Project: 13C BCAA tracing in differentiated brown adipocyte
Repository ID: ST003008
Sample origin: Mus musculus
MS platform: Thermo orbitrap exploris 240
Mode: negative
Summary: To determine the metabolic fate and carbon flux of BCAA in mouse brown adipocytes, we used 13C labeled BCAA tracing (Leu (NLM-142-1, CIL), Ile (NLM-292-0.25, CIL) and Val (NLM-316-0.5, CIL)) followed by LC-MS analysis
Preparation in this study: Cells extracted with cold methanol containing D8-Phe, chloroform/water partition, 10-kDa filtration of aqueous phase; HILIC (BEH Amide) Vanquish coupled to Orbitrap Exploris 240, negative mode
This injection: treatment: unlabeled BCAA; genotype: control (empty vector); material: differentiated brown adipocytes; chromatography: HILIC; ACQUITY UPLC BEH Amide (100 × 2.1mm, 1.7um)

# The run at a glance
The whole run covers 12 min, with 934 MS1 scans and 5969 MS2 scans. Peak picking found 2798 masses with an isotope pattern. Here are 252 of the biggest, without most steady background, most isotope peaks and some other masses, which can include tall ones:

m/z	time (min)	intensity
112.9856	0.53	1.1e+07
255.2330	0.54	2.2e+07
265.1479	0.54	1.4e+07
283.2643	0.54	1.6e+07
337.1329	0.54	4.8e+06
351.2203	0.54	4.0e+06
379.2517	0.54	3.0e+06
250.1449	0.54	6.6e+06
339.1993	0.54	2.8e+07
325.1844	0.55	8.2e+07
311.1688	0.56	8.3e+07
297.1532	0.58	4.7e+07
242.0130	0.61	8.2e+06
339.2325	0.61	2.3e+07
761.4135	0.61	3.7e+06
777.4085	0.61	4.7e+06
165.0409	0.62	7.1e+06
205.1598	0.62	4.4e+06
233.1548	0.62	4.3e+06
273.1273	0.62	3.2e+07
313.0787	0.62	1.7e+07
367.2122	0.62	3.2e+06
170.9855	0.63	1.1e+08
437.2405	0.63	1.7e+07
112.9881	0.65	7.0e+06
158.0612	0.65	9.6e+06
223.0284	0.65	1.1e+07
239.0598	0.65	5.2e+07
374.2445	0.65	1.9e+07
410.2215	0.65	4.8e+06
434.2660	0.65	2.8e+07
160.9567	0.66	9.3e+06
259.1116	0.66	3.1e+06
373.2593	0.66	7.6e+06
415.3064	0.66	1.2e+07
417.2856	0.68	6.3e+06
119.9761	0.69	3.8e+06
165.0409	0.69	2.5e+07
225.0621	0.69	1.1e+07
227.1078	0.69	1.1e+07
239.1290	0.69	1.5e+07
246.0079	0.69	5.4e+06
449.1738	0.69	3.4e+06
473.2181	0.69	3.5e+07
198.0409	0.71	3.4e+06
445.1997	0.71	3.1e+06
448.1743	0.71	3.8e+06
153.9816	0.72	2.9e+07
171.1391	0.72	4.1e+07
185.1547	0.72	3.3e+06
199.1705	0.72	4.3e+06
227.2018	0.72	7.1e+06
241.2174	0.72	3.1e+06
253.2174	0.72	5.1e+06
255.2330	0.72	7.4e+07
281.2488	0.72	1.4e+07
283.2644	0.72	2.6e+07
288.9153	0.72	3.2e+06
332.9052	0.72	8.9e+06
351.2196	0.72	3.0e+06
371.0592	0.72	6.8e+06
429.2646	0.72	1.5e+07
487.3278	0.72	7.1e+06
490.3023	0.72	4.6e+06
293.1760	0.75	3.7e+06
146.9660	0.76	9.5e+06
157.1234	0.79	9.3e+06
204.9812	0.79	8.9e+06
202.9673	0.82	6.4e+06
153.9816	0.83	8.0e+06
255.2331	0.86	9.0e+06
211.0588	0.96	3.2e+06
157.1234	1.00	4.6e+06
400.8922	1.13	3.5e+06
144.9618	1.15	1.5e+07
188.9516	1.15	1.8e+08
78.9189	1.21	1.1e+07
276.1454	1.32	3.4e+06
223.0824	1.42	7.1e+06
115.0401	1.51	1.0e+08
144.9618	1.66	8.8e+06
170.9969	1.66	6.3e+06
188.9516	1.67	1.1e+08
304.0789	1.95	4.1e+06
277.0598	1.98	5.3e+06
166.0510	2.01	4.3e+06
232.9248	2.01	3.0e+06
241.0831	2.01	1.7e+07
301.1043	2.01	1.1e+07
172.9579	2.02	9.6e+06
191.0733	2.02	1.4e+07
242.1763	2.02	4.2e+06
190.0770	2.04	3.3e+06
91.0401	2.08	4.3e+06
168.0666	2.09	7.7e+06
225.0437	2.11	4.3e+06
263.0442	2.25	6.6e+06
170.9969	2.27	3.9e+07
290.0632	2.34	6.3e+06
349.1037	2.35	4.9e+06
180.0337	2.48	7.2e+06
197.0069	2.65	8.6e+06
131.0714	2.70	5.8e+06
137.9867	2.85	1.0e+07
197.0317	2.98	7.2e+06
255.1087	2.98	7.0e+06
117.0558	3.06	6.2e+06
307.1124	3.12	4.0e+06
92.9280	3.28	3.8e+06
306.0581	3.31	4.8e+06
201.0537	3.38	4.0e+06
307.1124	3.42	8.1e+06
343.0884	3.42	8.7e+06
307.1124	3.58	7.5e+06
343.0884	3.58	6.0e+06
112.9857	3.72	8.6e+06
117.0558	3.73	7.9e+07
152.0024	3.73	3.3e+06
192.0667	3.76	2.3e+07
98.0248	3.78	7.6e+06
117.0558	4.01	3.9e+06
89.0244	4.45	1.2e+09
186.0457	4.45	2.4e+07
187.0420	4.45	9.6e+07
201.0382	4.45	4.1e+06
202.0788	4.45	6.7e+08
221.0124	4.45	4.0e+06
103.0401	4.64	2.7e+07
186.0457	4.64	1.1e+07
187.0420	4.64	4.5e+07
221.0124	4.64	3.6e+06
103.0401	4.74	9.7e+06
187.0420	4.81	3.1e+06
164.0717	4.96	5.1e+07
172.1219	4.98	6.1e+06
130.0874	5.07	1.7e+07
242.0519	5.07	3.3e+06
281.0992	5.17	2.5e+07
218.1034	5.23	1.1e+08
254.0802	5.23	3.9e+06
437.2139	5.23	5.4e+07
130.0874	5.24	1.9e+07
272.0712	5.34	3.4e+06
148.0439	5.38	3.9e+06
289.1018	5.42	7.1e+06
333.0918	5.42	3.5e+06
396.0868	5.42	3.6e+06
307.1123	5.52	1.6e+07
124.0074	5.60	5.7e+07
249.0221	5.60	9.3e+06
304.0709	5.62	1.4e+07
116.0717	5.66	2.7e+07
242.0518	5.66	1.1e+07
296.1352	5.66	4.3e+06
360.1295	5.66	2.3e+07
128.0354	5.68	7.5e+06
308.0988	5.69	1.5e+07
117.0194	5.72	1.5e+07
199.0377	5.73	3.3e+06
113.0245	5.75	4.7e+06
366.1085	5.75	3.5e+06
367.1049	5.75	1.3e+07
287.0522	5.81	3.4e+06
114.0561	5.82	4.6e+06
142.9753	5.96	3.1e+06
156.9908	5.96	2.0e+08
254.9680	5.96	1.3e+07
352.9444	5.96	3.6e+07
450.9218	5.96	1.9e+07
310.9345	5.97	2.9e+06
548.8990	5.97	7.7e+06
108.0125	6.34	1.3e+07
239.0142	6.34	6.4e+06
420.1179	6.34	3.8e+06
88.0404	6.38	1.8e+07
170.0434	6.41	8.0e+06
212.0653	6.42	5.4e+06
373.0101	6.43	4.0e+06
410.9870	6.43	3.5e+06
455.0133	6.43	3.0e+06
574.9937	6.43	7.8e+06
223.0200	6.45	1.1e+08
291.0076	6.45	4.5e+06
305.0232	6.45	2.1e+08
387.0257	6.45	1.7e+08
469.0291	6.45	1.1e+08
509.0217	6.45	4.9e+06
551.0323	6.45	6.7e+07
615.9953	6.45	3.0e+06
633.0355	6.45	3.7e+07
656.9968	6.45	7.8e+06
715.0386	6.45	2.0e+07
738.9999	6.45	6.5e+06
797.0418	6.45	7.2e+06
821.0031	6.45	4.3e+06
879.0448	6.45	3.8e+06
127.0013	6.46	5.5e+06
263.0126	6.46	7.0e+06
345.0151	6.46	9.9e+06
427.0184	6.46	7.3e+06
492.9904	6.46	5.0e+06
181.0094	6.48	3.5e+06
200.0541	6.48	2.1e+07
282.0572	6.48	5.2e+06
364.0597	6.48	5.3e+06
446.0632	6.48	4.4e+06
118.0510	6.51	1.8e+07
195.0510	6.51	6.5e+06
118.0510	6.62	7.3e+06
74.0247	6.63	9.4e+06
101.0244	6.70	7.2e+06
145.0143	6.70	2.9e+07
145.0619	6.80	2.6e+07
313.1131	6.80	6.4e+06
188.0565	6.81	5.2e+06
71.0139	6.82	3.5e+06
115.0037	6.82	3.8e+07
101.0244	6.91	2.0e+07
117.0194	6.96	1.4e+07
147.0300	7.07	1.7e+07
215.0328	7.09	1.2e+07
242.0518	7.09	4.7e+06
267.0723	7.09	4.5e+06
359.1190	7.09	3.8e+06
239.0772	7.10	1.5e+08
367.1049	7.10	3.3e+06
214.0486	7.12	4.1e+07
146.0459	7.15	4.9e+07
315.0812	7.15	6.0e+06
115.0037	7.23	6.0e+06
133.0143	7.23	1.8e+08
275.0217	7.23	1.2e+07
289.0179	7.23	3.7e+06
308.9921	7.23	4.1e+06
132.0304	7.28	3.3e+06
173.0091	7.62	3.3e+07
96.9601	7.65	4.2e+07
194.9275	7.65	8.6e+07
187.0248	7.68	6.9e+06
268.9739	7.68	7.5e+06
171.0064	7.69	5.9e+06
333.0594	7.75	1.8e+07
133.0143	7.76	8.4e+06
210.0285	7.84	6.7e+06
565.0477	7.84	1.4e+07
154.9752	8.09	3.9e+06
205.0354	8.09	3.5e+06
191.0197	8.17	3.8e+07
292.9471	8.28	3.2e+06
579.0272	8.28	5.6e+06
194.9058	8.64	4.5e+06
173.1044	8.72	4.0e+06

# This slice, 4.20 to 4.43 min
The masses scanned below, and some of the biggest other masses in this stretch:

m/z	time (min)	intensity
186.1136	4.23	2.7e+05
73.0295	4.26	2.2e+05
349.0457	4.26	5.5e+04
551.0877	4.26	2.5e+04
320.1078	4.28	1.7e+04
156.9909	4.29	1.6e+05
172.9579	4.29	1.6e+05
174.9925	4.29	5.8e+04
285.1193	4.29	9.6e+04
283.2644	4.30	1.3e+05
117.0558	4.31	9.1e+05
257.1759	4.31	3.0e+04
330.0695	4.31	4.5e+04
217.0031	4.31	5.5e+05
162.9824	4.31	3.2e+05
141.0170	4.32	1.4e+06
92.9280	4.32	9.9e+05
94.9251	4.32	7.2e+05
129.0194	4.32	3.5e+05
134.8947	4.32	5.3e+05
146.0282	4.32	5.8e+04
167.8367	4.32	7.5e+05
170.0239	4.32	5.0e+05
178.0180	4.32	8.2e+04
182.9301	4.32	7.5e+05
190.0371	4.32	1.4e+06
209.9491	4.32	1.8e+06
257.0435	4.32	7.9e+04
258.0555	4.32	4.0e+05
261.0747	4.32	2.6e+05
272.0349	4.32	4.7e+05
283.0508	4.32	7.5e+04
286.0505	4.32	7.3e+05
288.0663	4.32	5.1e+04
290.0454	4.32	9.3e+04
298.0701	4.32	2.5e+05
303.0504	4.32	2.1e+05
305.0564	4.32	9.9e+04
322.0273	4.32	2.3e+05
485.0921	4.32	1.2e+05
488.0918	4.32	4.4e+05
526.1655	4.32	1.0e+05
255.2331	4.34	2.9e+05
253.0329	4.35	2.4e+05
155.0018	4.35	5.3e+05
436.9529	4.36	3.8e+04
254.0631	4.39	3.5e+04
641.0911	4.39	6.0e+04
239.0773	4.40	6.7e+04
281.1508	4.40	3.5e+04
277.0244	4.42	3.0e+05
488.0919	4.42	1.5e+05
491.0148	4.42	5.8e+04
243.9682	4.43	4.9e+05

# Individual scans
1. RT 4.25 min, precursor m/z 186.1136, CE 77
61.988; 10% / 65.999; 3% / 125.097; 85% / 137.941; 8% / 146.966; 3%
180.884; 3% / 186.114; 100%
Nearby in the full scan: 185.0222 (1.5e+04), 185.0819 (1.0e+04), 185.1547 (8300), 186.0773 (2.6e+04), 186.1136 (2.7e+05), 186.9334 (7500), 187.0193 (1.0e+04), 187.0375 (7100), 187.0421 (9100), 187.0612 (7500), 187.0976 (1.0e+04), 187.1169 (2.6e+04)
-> Ion formula C9H16NO3-; adduct and structure open. Confidence 1.00.
Peak assignments: m/z 125.097 C8H13O- | m/z 186.114 C9H16NO3- (precursor)

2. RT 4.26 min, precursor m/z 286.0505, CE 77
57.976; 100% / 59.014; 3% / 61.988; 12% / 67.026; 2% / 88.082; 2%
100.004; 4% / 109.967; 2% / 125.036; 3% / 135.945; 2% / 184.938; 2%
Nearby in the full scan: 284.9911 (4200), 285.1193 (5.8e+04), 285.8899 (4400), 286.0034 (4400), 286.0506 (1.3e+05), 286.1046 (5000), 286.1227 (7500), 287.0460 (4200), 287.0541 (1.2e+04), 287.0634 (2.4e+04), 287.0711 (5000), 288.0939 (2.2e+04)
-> Ion formula C10H12N3O5S-; adduct and structure open. Confidence 0.94.
Peak assignments: m/z 57.976 CNS-

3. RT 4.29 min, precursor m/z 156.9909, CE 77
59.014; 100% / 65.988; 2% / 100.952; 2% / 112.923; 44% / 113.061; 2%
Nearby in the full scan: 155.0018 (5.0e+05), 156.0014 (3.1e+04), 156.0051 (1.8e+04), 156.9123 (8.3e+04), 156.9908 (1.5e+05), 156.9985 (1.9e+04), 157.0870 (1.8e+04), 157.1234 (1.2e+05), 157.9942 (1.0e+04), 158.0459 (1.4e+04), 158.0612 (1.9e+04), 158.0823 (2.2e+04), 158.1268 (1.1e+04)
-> Mass differences fit H3PO4 to 59.014. By mass alone: 59.014 C2H3O2-. Formula: undetermined. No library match. The spectrum may be mixed.

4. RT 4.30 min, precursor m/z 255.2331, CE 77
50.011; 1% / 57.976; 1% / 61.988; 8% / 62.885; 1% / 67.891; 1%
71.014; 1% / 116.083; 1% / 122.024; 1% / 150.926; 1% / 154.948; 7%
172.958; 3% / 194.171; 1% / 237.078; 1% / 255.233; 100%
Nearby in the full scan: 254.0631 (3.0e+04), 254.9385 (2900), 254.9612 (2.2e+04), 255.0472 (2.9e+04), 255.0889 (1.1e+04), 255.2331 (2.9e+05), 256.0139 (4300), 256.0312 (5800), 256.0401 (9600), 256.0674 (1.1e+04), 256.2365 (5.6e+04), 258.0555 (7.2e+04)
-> Ion formula C16H31O2-; adduct and structure open. This scan alone may not settle the call.

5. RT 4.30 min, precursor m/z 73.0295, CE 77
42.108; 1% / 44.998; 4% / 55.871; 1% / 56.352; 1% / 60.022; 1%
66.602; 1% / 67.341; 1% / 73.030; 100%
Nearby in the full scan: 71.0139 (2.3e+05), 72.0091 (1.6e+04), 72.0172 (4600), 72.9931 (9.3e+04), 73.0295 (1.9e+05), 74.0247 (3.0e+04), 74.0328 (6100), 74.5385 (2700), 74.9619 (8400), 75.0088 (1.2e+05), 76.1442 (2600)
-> Ion formula C3H5O2-; adduct and structure open. This scan alone may not settle the call.

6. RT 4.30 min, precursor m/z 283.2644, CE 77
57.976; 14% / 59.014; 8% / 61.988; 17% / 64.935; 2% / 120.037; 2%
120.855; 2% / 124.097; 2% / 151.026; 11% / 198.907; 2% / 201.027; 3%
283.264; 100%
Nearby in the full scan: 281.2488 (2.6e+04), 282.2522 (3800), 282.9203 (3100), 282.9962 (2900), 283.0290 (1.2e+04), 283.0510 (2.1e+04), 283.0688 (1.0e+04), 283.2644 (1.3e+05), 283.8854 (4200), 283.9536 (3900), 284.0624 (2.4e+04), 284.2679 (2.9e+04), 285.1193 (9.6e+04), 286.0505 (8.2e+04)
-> Tentative composition C18H35O2-.

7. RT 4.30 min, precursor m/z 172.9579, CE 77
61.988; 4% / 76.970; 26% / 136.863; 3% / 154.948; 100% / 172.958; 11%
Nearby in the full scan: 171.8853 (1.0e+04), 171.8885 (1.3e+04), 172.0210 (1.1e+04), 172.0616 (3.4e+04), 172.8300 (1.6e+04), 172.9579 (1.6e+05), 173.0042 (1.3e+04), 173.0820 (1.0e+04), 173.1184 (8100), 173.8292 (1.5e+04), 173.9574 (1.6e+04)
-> Reads as inorganic or metal-containing ion. Confidence 0.80.

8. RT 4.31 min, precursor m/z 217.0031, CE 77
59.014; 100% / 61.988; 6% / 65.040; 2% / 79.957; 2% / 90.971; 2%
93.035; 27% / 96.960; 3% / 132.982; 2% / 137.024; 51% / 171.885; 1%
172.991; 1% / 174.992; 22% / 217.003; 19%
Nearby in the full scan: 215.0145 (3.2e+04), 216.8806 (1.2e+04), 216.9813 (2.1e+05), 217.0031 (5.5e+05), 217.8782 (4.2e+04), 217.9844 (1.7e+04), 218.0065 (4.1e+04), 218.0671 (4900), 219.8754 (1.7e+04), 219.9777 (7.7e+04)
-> Mass differences fit C2H2O to 174.992. By mass alone: 59.014 C2H3O2-. Formula: undetermined. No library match.

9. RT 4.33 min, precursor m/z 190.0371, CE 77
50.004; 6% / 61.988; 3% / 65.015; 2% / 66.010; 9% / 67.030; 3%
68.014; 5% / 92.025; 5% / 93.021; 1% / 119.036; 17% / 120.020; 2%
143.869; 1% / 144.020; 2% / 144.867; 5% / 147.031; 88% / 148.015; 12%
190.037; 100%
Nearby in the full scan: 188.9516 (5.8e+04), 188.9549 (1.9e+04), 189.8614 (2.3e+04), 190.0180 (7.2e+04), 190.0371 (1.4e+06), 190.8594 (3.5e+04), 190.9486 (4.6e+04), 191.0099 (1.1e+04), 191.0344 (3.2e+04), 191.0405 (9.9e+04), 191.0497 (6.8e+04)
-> Ion formula C7H4N5O2-; adduct and structure open. Confidence 1.00. Class: Pteridines and derivatives.
Peak assignments: m/z 50.004 C3N- | m/z 68.014 C3H2NO- | m/z 92.025 C4H2N3- | m/z 119.036 C5H3N4- | m/z 190.037 C7H4N5O2- (precursor)

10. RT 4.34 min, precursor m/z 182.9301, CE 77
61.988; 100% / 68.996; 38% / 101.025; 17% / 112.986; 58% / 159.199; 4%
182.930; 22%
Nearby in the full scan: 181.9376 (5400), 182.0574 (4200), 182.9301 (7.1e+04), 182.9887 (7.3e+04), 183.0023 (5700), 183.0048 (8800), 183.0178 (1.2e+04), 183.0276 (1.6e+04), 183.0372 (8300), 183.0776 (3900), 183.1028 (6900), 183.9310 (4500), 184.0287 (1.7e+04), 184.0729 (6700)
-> Reads as inorganic or metal-containing ion. This scan alone may not settle the call. Confidence 0.78. The spectrum may be mixed.

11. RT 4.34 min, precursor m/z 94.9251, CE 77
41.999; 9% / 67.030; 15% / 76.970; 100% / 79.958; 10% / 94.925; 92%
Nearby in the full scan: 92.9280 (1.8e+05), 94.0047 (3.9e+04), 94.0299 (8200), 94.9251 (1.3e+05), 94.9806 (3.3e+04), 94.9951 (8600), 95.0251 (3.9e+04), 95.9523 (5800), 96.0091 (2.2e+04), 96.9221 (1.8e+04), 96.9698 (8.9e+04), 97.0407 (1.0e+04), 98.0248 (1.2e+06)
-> Reads as inorganic or metal-containing ion. Confidence 0.80.

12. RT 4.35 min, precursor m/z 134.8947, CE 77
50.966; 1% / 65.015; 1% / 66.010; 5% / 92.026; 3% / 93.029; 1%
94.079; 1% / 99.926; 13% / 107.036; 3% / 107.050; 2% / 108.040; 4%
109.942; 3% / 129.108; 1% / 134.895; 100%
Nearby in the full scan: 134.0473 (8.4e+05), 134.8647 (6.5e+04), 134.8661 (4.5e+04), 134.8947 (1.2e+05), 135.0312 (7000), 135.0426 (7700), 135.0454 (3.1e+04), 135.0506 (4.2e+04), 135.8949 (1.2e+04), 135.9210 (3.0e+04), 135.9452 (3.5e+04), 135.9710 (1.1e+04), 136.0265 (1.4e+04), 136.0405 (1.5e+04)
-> Formula: undetermined. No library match. The spectrum may be mixed.

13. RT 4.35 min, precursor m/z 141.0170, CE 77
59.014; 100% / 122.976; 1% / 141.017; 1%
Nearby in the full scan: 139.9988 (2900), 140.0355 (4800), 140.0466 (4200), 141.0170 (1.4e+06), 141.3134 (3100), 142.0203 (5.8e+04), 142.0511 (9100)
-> C4H6NaO4-; most likely C4H8O4 as [M+Na-2H]-. No structure assigned. Another ion of the same compound would help confirm this. Confidence 0.92.
Peak assignments: m/z 59.014 C2H3O2- | m/z 141.017 C4H6NaO4- (precursor)

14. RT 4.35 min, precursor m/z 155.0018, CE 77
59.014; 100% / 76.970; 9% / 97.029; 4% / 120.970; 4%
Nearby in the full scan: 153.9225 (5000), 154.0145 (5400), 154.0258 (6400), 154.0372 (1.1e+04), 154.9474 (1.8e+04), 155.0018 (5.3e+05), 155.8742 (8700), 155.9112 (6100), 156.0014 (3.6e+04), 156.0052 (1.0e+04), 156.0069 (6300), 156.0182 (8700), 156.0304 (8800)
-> Tentative composition C3H7O5S-. This scan alone may not settle the call. Confidence 0.72.
Peak assignments: m/z 59.014 C2H3O2- | m/z 76.970 CHO2S-

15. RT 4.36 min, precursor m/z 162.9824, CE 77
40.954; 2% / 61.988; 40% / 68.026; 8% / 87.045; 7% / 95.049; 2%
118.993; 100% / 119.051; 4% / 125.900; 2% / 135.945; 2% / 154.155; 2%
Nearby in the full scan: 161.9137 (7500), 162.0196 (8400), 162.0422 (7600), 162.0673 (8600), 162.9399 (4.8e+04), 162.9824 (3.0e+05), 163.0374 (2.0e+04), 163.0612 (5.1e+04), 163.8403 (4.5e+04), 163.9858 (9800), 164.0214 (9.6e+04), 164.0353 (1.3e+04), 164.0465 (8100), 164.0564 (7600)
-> Tentative composition C3F5O2-. Confidence 0.87.
Peak assignments: m/z 118.993 C2F5-

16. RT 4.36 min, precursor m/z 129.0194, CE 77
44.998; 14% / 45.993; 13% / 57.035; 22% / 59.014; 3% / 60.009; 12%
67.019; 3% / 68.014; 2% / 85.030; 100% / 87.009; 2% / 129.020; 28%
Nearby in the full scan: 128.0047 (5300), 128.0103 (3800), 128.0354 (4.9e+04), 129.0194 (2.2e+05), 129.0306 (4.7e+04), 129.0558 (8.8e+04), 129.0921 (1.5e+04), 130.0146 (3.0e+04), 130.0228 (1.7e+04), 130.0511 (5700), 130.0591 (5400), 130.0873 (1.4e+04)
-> C5H5O4-; most likely C5H6O4 as [M-H]-. No structure assigned. Confidence 0.99.
Peak assignments: m/z 44.998 CHO2- | m/z 57.035 C3H5O- | m/z 85.030 C4H5O2- | m/z 129.020 C5H5O4- (precursor)
Chance of each structure for C5H6O4 [M-H]-: 3-hydroxy-3-methyloxolane-2,5-dione, CC1(O)CC(=O)OC1=O (0.09) | Acetylpyruvic acid, CC(=O)CC(=O)C(=O)O (0.04) | 2,5-dioxopentanoic acid, O=CCCC(=O)C(=O)O (0.03) | something else (0.84)

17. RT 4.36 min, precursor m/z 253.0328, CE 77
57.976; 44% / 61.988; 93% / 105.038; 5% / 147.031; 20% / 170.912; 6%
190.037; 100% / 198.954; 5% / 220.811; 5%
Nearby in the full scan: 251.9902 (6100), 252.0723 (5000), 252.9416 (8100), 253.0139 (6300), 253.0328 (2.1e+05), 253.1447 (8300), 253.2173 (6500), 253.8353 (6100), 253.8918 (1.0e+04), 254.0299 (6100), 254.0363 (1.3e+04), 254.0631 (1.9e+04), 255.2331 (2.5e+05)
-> Tentative formulas, best first: C7H13N2O4S2- 0.22. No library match.

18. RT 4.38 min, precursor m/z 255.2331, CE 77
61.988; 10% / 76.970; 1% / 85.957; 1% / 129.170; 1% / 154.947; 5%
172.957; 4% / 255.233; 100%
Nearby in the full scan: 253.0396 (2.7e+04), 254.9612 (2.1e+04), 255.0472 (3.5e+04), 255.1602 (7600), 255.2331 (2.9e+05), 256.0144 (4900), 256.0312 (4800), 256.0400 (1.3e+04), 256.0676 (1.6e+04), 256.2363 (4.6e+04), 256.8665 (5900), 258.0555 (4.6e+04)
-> Ion formula C16H31O2-; adduct and structure open. This scan alone may not settle the call.

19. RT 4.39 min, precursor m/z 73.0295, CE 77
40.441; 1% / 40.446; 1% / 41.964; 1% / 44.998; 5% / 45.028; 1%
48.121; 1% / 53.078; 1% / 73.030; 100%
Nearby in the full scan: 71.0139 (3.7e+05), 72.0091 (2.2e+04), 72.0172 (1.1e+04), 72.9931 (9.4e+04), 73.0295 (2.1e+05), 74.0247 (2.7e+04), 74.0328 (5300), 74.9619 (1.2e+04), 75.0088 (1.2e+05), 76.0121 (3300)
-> Ion formula C3H5O2-; adduct and structure open.

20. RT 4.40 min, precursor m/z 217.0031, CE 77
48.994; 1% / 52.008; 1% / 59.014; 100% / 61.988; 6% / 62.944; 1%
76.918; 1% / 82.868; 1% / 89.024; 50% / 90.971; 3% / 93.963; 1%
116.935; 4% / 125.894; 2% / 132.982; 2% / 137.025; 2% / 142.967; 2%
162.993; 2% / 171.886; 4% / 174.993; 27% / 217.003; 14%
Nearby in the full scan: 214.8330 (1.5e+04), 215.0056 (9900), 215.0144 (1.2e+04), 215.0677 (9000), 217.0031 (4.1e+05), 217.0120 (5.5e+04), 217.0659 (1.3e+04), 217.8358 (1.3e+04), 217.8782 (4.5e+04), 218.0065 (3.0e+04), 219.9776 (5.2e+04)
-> Mass differences fit C2H2O to 174.993. By mass alone: 89.024 C3H5O3-, 59.014 C2H3O2-. Tentative formulas, best first: C4H11O6P2- 0.11. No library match.

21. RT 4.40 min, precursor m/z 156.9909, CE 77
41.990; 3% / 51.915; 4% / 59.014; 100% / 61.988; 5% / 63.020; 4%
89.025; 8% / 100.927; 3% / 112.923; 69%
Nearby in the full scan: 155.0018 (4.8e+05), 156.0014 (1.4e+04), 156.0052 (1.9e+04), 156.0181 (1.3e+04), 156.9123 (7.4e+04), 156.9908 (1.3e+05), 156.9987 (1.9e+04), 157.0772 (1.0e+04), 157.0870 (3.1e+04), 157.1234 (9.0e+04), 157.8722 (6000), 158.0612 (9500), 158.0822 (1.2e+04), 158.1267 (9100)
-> Mass differences fit H3PO4 to 59.014. By mass alone: 89.025 C3H5O3-, 59.014 C2H3O2-. Formula: undetermined. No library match. The spectrum may be mixed.

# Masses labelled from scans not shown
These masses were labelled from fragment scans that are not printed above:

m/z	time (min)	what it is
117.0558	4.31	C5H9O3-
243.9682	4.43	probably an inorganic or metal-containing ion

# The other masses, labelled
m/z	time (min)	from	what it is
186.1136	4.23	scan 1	C9H16NO3-
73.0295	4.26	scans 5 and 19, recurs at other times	probably C3H5O2- (perhaps background, or a peak's tail)
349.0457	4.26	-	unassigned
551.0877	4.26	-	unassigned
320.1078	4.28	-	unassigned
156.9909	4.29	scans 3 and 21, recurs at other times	unassigned (perhaps background, or a peak's tail)
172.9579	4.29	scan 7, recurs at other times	probably an inorganic or metal-containing ion (perhaps background, or a peak's tail)
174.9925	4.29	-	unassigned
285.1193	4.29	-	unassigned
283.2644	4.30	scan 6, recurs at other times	tentatively C18H35O2- (perhaps background, or a peak's tail)
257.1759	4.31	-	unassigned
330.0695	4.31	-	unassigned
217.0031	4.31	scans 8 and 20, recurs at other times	unassigned (perhaps background, or a peak's tail)
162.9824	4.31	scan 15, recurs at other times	tentatively C3F5O2- (perhaps background, or a peak's tail)
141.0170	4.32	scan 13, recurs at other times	probably C4H8O4 [M+Na-2H]- (perhaps background, or a peak's tail)
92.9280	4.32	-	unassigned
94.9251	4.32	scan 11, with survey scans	probably an isotope peak of 92.9280
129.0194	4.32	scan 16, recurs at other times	probably C5H6O4 [M-H]- (perhaps background, or a peak's tail)
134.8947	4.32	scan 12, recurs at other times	unassigned (perhaps background, or a peak's tail)
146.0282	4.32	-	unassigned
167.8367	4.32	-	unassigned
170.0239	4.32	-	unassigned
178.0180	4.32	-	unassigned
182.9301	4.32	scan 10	probably an inorganic or metal-containing ion
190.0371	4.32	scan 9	C7H4N5O2-
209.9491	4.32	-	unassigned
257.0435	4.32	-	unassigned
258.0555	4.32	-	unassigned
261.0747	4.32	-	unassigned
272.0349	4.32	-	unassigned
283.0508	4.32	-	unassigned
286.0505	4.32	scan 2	C10H12N3O5S-
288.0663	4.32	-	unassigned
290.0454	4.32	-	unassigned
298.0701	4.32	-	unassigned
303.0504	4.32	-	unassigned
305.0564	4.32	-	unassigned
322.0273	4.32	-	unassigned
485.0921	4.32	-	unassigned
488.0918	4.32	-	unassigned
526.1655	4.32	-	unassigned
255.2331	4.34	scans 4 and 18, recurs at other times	probably C16H31O2- (perhaps background, or a peak's tail)
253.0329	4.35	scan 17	unassigned
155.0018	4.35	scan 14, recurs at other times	tentatively C3H7O5S- (perhaps background, or a peak's tail)
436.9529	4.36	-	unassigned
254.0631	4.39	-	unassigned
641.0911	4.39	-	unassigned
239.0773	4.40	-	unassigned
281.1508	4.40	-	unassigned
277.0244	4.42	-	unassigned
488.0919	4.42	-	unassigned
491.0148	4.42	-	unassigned